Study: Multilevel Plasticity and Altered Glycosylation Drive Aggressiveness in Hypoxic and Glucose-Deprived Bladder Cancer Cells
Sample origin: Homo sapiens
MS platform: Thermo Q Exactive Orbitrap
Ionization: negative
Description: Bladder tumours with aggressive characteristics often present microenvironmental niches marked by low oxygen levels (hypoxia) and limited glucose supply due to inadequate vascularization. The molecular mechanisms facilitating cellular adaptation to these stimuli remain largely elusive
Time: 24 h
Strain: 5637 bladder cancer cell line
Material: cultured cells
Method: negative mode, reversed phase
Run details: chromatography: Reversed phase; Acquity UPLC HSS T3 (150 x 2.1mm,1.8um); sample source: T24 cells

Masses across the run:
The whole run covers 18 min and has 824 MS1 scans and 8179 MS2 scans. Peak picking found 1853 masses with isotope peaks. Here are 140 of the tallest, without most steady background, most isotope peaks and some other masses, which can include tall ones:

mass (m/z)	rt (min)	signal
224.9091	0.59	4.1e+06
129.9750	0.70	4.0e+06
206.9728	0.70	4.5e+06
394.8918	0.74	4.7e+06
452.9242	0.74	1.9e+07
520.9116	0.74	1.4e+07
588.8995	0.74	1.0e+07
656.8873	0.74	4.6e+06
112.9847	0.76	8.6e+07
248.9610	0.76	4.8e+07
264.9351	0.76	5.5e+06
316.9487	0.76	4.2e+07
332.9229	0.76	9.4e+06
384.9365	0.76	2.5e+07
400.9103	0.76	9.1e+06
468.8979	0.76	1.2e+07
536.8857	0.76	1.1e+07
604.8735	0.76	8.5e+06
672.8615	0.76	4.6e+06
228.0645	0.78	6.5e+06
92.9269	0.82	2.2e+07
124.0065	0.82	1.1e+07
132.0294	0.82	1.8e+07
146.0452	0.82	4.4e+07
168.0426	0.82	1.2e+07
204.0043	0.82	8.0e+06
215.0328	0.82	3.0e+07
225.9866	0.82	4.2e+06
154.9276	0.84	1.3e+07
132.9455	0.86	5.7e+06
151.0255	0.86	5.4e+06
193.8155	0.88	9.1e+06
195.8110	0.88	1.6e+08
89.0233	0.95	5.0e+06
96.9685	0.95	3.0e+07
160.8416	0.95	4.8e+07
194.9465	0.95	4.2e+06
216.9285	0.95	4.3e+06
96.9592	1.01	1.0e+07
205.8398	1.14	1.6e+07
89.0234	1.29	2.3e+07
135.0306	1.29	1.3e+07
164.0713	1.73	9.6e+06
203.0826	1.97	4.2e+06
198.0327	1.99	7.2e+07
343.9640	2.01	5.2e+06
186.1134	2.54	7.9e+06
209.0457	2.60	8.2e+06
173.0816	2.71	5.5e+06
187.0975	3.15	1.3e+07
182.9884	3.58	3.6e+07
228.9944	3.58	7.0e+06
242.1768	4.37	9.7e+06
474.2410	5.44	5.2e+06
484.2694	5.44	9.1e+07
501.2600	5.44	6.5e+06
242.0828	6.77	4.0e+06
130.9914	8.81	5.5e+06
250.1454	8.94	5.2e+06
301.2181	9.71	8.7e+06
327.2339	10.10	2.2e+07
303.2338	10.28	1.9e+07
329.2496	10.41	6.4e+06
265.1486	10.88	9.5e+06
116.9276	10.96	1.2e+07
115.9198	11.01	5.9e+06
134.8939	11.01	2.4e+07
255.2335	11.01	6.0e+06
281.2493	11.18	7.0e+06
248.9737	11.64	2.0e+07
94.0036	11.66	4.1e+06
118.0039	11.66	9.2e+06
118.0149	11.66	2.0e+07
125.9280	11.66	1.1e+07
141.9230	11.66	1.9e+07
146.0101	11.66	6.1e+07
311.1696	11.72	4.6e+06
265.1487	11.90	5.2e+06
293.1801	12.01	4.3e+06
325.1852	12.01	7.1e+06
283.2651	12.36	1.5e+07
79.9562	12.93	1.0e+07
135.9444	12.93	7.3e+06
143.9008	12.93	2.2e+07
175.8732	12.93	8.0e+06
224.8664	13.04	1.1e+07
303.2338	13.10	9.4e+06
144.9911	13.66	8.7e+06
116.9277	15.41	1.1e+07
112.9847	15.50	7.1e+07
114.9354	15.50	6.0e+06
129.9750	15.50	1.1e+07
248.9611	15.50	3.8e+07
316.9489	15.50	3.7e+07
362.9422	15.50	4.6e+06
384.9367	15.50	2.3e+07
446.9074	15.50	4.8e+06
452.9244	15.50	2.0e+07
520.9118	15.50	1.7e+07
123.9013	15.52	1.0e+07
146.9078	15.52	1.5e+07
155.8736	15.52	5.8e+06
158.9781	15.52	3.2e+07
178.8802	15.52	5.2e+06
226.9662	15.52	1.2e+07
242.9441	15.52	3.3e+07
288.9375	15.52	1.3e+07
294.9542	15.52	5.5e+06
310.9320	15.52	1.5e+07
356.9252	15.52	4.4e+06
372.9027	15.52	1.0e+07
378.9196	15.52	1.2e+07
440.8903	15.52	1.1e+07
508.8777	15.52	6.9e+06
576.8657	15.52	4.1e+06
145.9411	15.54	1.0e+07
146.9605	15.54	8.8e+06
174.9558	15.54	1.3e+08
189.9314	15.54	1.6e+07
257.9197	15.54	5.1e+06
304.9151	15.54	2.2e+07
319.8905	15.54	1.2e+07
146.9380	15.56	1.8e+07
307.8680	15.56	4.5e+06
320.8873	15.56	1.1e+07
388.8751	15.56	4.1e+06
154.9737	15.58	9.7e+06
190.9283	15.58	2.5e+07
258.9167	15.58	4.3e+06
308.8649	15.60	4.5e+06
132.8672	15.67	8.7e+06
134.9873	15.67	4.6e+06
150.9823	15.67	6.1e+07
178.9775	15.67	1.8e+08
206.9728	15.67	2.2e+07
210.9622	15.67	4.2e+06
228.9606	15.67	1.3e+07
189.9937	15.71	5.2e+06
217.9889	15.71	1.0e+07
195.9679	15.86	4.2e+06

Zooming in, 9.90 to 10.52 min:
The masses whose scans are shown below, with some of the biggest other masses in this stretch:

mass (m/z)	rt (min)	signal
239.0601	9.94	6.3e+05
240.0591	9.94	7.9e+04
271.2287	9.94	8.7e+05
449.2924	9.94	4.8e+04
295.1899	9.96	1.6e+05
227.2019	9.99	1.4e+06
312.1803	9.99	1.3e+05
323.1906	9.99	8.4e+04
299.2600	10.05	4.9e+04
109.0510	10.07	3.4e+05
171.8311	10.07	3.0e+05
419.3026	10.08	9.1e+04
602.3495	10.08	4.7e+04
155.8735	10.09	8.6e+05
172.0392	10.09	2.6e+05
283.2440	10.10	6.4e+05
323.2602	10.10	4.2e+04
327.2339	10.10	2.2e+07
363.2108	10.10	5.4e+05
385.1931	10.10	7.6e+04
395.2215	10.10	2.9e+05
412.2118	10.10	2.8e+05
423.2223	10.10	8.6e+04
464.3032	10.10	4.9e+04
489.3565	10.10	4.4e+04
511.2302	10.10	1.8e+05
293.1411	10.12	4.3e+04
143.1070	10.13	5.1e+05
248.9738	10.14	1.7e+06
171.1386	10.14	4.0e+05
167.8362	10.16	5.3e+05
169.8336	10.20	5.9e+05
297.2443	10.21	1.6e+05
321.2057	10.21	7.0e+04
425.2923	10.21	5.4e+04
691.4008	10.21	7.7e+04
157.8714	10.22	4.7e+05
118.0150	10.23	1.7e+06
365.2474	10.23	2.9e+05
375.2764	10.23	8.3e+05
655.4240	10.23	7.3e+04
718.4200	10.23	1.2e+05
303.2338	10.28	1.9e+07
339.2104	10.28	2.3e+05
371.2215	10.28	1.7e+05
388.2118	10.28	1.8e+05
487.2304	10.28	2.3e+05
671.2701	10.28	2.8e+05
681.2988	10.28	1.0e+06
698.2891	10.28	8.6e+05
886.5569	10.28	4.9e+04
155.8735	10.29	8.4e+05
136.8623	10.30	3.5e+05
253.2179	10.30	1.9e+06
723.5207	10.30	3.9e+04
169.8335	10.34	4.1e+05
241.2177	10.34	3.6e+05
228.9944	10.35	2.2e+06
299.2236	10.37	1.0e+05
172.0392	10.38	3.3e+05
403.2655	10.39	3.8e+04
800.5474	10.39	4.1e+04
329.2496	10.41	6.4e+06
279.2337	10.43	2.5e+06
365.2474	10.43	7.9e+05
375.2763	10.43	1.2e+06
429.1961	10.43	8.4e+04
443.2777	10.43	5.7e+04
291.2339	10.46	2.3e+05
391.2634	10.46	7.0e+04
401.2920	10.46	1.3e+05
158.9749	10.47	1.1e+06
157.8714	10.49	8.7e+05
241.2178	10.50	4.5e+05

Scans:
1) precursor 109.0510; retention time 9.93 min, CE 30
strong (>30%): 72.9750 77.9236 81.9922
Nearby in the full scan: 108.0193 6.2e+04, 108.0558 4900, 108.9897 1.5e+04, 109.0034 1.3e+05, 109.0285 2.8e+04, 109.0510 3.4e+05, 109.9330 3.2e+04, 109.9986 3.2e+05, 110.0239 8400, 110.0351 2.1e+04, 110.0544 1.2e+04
Best ion formula, uncertain: C3H9O4-. This scan alone may not settle the call.

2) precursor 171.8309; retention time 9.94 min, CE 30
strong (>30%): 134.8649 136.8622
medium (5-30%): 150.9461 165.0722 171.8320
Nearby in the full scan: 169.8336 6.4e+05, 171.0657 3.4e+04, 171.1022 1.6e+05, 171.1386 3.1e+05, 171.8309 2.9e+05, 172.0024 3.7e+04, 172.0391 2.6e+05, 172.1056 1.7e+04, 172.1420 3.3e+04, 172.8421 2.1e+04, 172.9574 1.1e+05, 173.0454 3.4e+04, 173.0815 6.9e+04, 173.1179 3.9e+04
Reads as inorganic or metal-containing ion. Estimated probability 0.65. The spectrum may be mixed.

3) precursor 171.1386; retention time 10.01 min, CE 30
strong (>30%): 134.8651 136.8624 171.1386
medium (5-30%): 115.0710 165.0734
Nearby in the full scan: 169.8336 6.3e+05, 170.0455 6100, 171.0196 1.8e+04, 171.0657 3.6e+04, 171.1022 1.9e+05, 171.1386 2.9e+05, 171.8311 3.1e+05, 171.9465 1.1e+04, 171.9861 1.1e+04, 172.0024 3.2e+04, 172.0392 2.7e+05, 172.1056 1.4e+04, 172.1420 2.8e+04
Best ion formula, uncertain: C10H19O2-. This scan alone may not settle the call. Much of the strong signal is not assigned to this ion. The spectrum may be mixed.

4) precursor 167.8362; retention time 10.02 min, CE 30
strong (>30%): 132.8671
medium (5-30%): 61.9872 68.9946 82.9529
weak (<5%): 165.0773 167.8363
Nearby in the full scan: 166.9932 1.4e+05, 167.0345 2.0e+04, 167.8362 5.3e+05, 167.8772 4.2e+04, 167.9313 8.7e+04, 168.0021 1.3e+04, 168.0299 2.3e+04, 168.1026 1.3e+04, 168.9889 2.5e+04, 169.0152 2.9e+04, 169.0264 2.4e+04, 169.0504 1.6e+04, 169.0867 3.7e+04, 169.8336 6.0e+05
Reads as inorganic or metal-containing ion. Estimated probability 0.80.

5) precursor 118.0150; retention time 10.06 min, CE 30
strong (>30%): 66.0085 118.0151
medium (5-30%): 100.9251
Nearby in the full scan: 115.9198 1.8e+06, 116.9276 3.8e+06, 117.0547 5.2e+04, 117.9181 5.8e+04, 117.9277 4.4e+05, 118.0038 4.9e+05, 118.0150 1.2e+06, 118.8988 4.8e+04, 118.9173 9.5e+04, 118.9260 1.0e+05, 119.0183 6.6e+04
Ion formula C3H4NO4-; adduct and structure open. This scan alone may not settle the call.

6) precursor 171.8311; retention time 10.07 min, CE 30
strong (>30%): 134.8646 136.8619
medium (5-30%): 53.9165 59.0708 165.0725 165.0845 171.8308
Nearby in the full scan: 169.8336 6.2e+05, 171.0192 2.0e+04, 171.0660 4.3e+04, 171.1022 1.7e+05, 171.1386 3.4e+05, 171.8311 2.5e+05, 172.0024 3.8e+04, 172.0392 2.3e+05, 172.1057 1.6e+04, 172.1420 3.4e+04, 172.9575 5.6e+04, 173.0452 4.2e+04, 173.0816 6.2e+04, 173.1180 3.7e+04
Reads as inorganic or metal-containing ion. Estimated probability 0.65. The spectrum may be mixed.

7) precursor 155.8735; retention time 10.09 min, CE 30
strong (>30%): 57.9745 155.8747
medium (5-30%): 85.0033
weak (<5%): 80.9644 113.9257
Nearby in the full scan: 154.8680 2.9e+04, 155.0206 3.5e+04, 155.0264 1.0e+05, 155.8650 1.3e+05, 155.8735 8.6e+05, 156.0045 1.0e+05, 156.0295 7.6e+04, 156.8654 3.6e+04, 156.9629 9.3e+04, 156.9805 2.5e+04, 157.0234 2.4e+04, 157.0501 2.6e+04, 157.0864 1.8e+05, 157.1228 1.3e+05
Reads as inorganic or metal-containing ion. Estimated probability 0.80.

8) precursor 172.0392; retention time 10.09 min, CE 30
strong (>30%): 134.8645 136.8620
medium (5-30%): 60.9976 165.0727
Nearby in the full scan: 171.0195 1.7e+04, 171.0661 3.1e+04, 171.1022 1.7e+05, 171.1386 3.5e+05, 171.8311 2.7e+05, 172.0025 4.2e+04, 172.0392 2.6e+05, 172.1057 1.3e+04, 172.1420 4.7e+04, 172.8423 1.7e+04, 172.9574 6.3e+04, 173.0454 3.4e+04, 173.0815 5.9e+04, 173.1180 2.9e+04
Reads as inorganic or metal-containing ion. Estimated probability 0.80. The spectrum may be mixed.

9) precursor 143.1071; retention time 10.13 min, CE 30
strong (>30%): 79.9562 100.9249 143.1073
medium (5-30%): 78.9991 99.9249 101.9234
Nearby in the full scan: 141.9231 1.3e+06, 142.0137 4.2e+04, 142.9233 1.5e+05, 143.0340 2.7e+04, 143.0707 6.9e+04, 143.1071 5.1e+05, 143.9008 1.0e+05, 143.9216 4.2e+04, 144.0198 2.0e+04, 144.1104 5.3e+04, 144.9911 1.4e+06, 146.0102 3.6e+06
Reads as inorganic or metal-containing ion. Estimated probability 0.80.

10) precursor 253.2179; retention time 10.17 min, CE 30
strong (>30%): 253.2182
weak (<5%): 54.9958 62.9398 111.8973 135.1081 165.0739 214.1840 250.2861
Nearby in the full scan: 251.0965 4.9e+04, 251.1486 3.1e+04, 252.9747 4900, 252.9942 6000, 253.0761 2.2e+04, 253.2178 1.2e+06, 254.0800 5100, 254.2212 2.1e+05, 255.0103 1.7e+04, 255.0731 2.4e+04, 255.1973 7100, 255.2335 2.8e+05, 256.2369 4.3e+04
Best ion formula, uncertain: C16H29O2-.

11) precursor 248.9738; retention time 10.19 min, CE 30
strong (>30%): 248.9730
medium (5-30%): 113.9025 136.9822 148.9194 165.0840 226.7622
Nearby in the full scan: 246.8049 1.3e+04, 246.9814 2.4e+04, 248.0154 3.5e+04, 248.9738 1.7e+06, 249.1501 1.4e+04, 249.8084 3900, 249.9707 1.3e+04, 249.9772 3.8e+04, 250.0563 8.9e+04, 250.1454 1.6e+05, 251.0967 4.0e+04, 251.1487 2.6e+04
Reads as inorganic or metal-containing ion. Estimated probability 0.65.

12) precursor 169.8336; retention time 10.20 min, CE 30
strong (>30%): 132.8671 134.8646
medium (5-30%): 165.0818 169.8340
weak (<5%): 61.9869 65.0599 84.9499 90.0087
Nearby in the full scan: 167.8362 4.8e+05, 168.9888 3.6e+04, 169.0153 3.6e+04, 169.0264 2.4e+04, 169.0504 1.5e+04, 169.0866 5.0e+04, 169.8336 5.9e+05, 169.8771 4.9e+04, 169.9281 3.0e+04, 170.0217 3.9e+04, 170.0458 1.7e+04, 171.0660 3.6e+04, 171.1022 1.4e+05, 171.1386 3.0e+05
Reads as inorganic or metal-containing ion. Estimated probability 0.80.

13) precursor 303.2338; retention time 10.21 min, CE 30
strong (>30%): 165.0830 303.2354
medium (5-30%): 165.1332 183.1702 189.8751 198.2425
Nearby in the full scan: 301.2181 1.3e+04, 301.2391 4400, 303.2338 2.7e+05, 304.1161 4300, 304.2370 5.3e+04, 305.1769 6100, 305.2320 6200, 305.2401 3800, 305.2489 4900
Best ion formula, uncertain: C20H31O2-. This scan alone may not settle the call. Much of the strong signal is not assigned to this ion.

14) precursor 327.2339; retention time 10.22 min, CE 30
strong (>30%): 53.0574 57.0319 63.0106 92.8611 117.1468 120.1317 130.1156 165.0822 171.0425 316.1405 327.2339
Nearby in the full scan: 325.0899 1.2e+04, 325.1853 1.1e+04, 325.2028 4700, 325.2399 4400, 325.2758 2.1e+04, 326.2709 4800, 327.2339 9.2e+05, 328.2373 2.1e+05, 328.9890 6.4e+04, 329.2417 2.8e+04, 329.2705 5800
Ion formula C22H31O2-; adduct and structure open. This scan alone may not settle the call. Much of the strong signal is not assigned to this ion.

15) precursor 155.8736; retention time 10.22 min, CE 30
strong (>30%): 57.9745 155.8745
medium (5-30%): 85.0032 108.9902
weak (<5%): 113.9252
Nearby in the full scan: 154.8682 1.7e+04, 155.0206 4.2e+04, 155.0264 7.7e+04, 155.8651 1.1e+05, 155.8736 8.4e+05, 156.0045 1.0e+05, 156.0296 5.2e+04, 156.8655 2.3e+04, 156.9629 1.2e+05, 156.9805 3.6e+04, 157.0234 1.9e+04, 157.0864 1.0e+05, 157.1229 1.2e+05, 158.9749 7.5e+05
Reads as inorganic or metal-containing ion. This scan alone may not settle the call. Estimated probability 0.78.

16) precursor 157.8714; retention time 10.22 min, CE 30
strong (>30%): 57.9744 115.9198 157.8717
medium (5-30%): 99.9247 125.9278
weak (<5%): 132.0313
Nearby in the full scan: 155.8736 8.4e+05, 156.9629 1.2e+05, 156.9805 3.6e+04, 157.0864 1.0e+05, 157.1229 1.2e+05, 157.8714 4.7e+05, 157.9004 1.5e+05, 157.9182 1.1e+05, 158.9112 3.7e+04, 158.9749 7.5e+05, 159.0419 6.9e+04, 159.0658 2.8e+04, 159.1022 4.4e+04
Reads as inorganic or metal-containing ion. Estimated probability 0.80. The spectrum may be mixed.

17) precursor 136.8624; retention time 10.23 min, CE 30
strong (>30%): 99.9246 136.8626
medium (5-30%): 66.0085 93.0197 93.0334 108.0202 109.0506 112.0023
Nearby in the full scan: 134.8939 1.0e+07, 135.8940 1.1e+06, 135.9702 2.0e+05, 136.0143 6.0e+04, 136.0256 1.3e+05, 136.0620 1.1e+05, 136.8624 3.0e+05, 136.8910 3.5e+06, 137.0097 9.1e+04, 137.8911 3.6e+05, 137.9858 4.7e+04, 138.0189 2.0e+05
Not annotated. The spectrum may be mixed.

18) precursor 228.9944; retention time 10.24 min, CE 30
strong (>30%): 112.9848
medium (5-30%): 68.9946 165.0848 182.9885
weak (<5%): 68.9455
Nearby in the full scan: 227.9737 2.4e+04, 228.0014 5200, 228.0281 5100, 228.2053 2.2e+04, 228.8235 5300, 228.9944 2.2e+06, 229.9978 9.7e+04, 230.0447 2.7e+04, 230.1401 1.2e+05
Best ion formula, uncertain: C4H3F6O4-. This scan alone may not settle the call.

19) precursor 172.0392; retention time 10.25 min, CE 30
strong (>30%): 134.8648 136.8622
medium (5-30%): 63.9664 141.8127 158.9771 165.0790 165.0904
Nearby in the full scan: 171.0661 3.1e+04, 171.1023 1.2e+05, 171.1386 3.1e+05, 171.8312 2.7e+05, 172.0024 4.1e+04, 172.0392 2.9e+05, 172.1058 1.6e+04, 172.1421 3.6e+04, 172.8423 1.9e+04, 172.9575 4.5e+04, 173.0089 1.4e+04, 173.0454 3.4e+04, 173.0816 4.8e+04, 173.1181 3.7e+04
Reads as inorganic or metal-containing ion. Estimated probability 0.80. The spectrum may be mixed.

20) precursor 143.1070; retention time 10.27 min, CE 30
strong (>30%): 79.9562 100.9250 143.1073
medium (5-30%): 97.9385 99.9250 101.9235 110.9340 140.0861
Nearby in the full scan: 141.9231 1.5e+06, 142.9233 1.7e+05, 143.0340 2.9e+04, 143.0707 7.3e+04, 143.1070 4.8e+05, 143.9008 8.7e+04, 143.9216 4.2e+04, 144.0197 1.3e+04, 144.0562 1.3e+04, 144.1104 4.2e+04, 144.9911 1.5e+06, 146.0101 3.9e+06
Reads as inorganic or metal-containing ion. Estimated probability 0.80.

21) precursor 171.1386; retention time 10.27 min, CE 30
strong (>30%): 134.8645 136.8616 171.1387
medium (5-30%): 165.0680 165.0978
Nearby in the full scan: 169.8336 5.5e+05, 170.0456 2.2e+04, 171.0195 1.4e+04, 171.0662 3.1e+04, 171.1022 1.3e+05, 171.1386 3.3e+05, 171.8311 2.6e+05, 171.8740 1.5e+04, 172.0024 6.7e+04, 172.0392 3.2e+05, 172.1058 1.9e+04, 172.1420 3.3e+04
Best ion formula, uncertain: C10H19O2-. This scan alone may not settle the call. Much of the strong signal is not assigned to this ion. The spectrum may be mixed.

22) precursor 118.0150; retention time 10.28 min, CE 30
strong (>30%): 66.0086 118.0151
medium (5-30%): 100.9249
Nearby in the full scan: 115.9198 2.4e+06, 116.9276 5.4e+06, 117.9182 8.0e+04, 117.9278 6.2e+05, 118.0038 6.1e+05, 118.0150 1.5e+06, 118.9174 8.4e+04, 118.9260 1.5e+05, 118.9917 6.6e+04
Ion formula C3H4NO4-; adduct and structure open. This scan alone may not settle the call.

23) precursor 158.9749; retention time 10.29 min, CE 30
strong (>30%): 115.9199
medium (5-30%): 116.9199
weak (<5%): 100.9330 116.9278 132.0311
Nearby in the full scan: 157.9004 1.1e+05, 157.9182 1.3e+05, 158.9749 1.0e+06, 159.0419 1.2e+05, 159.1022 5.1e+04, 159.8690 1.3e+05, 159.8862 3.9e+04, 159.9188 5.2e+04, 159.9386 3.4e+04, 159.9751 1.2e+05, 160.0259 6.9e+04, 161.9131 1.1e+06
Reads as inorganic or metal-containing ion. Estimated probability 0.80.

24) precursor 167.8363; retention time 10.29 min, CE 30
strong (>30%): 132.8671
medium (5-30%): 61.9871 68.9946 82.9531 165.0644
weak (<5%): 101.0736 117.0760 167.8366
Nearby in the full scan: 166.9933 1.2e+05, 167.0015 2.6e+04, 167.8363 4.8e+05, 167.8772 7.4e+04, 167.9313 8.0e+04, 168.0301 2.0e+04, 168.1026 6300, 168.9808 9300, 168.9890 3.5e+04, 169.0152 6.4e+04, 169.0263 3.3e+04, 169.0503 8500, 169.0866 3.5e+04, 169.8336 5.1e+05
Reads as inorganic or metal-containing ion. Estimated probability 0.80.

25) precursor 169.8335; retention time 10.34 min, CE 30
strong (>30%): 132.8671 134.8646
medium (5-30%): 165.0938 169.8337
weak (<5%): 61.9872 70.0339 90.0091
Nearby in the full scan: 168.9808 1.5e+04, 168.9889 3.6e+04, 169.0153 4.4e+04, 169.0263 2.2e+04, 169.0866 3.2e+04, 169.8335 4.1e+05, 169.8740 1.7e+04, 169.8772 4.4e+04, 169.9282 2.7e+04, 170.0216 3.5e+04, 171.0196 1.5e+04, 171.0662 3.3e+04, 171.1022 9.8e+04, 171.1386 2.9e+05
Reads as inorganic or metal-containing ion. This scan alone may not settle the call. Estimated probability 0.78.

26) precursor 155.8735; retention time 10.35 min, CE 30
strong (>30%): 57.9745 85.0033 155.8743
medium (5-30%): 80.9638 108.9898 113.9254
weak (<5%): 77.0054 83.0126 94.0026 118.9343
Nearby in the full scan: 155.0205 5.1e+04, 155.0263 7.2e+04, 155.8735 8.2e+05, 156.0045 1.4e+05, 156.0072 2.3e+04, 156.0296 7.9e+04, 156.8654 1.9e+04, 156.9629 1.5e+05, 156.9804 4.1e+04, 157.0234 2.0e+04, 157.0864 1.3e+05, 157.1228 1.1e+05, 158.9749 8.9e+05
Reads as inorganic or metal-containing ion. This scan alone may not settle the call. Estimated probability 0.78.

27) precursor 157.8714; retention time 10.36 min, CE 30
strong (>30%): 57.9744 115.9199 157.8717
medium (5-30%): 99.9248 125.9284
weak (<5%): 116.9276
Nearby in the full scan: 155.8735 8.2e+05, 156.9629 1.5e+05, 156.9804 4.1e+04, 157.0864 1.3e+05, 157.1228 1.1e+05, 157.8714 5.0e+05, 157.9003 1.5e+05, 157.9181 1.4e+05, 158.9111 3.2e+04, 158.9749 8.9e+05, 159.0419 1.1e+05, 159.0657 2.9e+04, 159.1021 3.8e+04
Reads as inorganic or metal-containing ion. Estimated probability 0.80. The spectrum may be mixed.

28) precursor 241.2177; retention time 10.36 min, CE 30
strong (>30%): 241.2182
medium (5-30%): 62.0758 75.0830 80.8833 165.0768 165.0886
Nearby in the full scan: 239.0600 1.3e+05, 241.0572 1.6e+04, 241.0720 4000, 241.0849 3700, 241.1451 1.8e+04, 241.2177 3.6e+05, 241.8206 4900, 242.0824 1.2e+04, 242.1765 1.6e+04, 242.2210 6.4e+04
Best ion formula, uncertain: C15H29O2-.

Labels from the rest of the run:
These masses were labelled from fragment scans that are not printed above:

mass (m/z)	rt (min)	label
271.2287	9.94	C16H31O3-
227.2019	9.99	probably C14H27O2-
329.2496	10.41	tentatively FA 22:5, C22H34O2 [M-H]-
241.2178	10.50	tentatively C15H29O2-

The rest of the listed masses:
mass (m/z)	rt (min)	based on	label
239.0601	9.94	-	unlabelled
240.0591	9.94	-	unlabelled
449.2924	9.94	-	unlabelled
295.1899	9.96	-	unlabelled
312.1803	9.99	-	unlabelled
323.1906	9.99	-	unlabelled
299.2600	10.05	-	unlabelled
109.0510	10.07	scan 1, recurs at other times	tentatively C3H9O4- (perhaps background, or a peak's tail)
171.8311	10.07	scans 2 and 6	probably an inorganic or metal-containing ion
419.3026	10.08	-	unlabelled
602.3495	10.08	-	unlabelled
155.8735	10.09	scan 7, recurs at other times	probably an inorganic or metal-containing ion (perhaps background, or a peak's tail)
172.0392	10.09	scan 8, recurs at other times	probably an inorganic or metal-containing ion (perhaps background, or a peak's tail)
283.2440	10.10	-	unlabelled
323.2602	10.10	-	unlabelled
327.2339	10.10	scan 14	probably C22H31O2- (the spectrum may be mixed), which with 363.2108 and 395.2215 fits [M-H]- of C22H32O2
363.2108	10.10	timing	probably [M+Cl]- of the molecule that gives 327.2339 (C22H32O2)
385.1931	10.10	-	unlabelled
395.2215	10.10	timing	probably [M-H+HCOONa]- of the molecule that gives 327.2339 (C22H32O2)
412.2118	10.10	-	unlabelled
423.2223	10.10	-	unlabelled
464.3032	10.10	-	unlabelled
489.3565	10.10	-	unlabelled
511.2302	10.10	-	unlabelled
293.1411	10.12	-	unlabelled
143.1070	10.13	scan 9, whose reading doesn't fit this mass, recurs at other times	unlabelled (perhaps background, or a peak's tail)
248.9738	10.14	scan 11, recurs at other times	probably an inorganic or metal-containing ion (perhaps background, or a peak's tail)
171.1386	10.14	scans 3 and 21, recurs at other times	tentatively C10H19O2- (the spectrum may be mixed) (perhaps background, or a peak's tail)
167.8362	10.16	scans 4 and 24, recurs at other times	probably an inorganic or metal-containing ion (perhaps background, or a peak's tail)
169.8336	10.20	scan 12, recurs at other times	probably an inorganic or metal-containing ion (perhaps background, or a peak's tail)
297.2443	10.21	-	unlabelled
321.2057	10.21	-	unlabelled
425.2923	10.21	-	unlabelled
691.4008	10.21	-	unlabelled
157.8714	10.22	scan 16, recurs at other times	probably an inorganic or metal-containing ion (perhaps background, or a peak's tail)
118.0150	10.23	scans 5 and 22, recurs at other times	probably C3H4NO4- (perhaps background, or a peak's tail)
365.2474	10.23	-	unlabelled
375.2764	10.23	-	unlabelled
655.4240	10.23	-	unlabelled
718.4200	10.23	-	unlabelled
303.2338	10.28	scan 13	tentatively C20H31O2- (the spectrum may be mixed), which with 339.2104 and 371.2215 fits [M-H]- of C20H32O2
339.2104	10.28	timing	probably [M+Cl]- of the molecule that gives 303.2338 (tentatively C20H32O2)
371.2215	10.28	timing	probably [M-H+HCOONa]- of the molecule that gives 303.2338 (tentatively C20H32O2)
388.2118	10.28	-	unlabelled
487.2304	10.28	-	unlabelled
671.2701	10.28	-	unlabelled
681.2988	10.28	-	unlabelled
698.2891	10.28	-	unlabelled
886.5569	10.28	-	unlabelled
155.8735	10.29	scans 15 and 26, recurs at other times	probably an inorganic or metal-containing ion (perhaps background, or a peak's tail)
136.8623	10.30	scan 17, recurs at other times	unlabelled (perhaps background, or a peak's tail)
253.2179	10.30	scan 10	tentatively C16H29O2-
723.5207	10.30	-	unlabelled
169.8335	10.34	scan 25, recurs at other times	probably an inorganic or metal-containing ion (perhaps background, or a peak's tail)
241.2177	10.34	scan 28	tentatively C15H29O2-
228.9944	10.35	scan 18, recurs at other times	tentatively C4H3F6O4- (perhaps background, or a peak's tail)
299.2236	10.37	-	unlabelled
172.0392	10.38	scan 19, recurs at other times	probably an inorganic or metal-containing ion (perhaps background, or a peak's tail)
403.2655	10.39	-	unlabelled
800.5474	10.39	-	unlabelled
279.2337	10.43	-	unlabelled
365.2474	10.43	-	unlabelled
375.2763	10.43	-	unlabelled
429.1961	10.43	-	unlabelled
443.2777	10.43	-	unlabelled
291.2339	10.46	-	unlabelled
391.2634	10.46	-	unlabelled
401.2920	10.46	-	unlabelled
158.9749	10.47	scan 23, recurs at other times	probably an inorganic or metal-containing ion (perhaps background, or a peak's tail)
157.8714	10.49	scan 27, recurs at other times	probably an inorganic or metal-containing ion (perhaps background, or a peak's tail)

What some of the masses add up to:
- At 10.10 min, 3 masses probably come from one molecule, C22H32O2: 327.2339 [M-H]-, 363.2108 [M+Cl]- and 395.2215 [M-H+HCOONa]-.
- At 10.28 min, 3 masses probably come from one molecule, C20H32O2: 303.2338 [M-H]-, 339.2104 [M+Cl]- and 371.2215 [M-H+HCOONa]-.